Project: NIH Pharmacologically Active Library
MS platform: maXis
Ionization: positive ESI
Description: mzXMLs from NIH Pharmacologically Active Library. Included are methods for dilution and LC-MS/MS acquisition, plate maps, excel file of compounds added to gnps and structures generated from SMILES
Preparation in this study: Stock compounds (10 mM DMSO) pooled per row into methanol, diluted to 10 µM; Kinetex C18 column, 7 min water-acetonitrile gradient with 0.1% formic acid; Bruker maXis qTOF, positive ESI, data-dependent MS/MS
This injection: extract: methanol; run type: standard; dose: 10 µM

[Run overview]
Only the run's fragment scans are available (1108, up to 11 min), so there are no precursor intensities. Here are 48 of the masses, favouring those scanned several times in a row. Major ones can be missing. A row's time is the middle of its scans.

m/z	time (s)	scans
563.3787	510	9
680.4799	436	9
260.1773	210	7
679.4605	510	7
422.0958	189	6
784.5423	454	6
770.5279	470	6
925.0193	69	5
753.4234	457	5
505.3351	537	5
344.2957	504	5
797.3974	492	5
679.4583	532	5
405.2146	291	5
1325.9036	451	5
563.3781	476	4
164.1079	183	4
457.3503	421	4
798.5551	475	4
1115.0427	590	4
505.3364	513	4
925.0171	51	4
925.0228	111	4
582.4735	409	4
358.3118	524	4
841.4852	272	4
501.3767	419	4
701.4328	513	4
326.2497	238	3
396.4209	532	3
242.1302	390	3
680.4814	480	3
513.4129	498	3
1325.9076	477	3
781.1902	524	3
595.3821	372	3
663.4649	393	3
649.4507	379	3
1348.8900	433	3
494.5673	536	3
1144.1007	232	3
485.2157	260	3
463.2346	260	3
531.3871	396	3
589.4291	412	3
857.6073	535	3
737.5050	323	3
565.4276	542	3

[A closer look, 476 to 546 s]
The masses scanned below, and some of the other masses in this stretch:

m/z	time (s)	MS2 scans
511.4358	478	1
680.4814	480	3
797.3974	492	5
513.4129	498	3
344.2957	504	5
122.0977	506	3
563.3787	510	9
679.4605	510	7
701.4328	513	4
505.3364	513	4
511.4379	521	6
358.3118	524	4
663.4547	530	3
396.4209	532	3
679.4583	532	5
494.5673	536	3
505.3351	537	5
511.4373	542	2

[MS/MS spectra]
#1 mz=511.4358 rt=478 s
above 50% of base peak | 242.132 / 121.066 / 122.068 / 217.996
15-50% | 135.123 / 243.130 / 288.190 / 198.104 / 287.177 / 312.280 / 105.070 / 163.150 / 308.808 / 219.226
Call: Ion formula probably C32H55N4O+. Much of the strong signal is not assigned to this ion.

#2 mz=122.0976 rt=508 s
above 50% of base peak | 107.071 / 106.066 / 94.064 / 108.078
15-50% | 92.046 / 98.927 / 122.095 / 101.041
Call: Ion C8H12N+, likely [M+H]+ of C8H11N; structure open. Confidence 0.98.
Annotated peaks: 94.064 C6H8N+ (C2H4 lost); 106.066 C7H8N+ (CH4 lost); 122.095 precursor

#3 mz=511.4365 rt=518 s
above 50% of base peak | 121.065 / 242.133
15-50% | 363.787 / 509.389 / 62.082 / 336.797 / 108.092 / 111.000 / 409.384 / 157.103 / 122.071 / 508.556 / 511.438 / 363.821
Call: [M]+ of C32H55N4O: Thonzonium, CCCCCCCCCCCCCCCC[N+](C)(C)CCN(Cc1ccc(OC)cc1)c1ncccn1, or an isomer much like it. Much of the strong signal is not assigned to this ion.

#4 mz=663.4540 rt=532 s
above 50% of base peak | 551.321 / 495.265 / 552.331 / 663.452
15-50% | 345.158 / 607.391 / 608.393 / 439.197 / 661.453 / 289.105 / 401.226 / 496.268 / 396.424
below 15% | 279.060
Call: Ion formula C42H64O4P+; adduct and structure open. Confidence 0.98.
Structure candidates for C42H63O4P [M+H]+, most likely first: Tris(2,4-di-tert-butylphenyl)phosphate, CC(C)(C)c1ccc(OP(=O)(Oc2ccc(C(C)(C)C)cc2C(C)(C)C)Oc2ccc(C(C)(C)C)cc2C(C)(C)C)c(C(C)(C)C)c1: 0.43; tris(2,6-ditert-butylphenyl) phosphate, CC(C)(C)c1cccc(C(C)(C)C)c1OP(=O)(Oc1c(C(C)(C)C)cccc1C(C)(C)C)Oc1c(C(C)(C)C)cccc1C(C)(C)C: 0.07; tris(2,5-ditert-butylphenyl) phosphate, CC(C)(C)c1ccc(C(C)(C)C)c(OP(=O)(Oc2cc(C(C)(C)C)ccc2C(C)(C)C)Oc2cc(C(C)(C)C)ccc2C(C)(C)C)c1: 0.04; none of these: 0.46
Annotated peaks: 345.158 C20H26O3P+; 401.226 C24H34O3P+; 439.197 C26H32O4P+; 495.265 C30H40O4P+ (C12H24 lost); 551.321 C34H48O4P+ (C8H16 lost); 607.391 C38H56O4P+ (C4H8 lost); 663.452 precursor

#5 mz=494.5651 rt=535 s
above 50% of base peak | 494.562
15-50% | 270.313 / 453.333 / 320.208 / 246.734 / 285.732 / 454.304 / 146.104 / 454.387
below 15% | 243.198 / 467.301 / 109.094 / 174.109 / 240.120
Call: Ion formula probably C34H72N+. Much of the strong signal is not assigned to this ion.

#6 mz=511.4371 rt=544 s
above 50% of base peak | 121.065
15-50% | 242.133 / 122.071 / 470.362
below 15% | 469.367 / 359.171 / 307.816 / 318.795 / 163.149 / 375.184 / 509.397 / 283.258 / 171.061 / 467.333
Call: [M]+ of C32H55N4O; a weak lead is Thonzonium, CCCCCCCCCCCCCCCC[N+](C)(C)CCN(Cc1ccc(OC)cc1)c1ncccn1 or something close to it.

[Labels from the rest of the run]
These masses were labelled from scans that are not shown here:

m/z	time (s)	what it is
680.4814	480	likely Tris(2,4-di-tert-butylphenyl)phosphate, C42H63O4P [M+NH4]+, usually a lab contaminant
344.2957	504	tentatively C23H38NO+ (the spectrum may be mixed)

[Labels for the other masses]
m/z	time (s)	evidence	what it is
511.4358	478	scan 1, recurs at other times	tentatively C32H55N4O+ (the spectrum may be mixed) (perhaps background, or a peak's tail)
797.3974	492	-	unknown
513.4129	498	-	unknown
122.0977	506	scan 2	probably C8H11N [M+H]+
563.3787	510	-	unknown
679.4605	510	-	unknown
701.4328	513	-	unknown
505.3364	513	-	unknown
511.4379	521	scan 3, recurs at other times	likely Thonzonium or an isomer, C32H55N4O [M]+ (the spectrum may be mixed) (perhaps background, or a peak's tail)
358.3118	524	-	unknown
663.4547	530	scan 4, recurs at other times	C42H64O4P+ (perhaps background, or a peak's tail)
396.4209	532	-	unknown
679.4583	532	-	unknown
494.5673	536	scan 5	tentatively C34H72N+ (the spectrum may be mixed)
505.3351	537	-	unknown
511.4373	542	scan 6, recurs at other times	tentatively Thonzonium or an isomer, C32H55N4O [M]+ (perhaps background, or a peak's tail)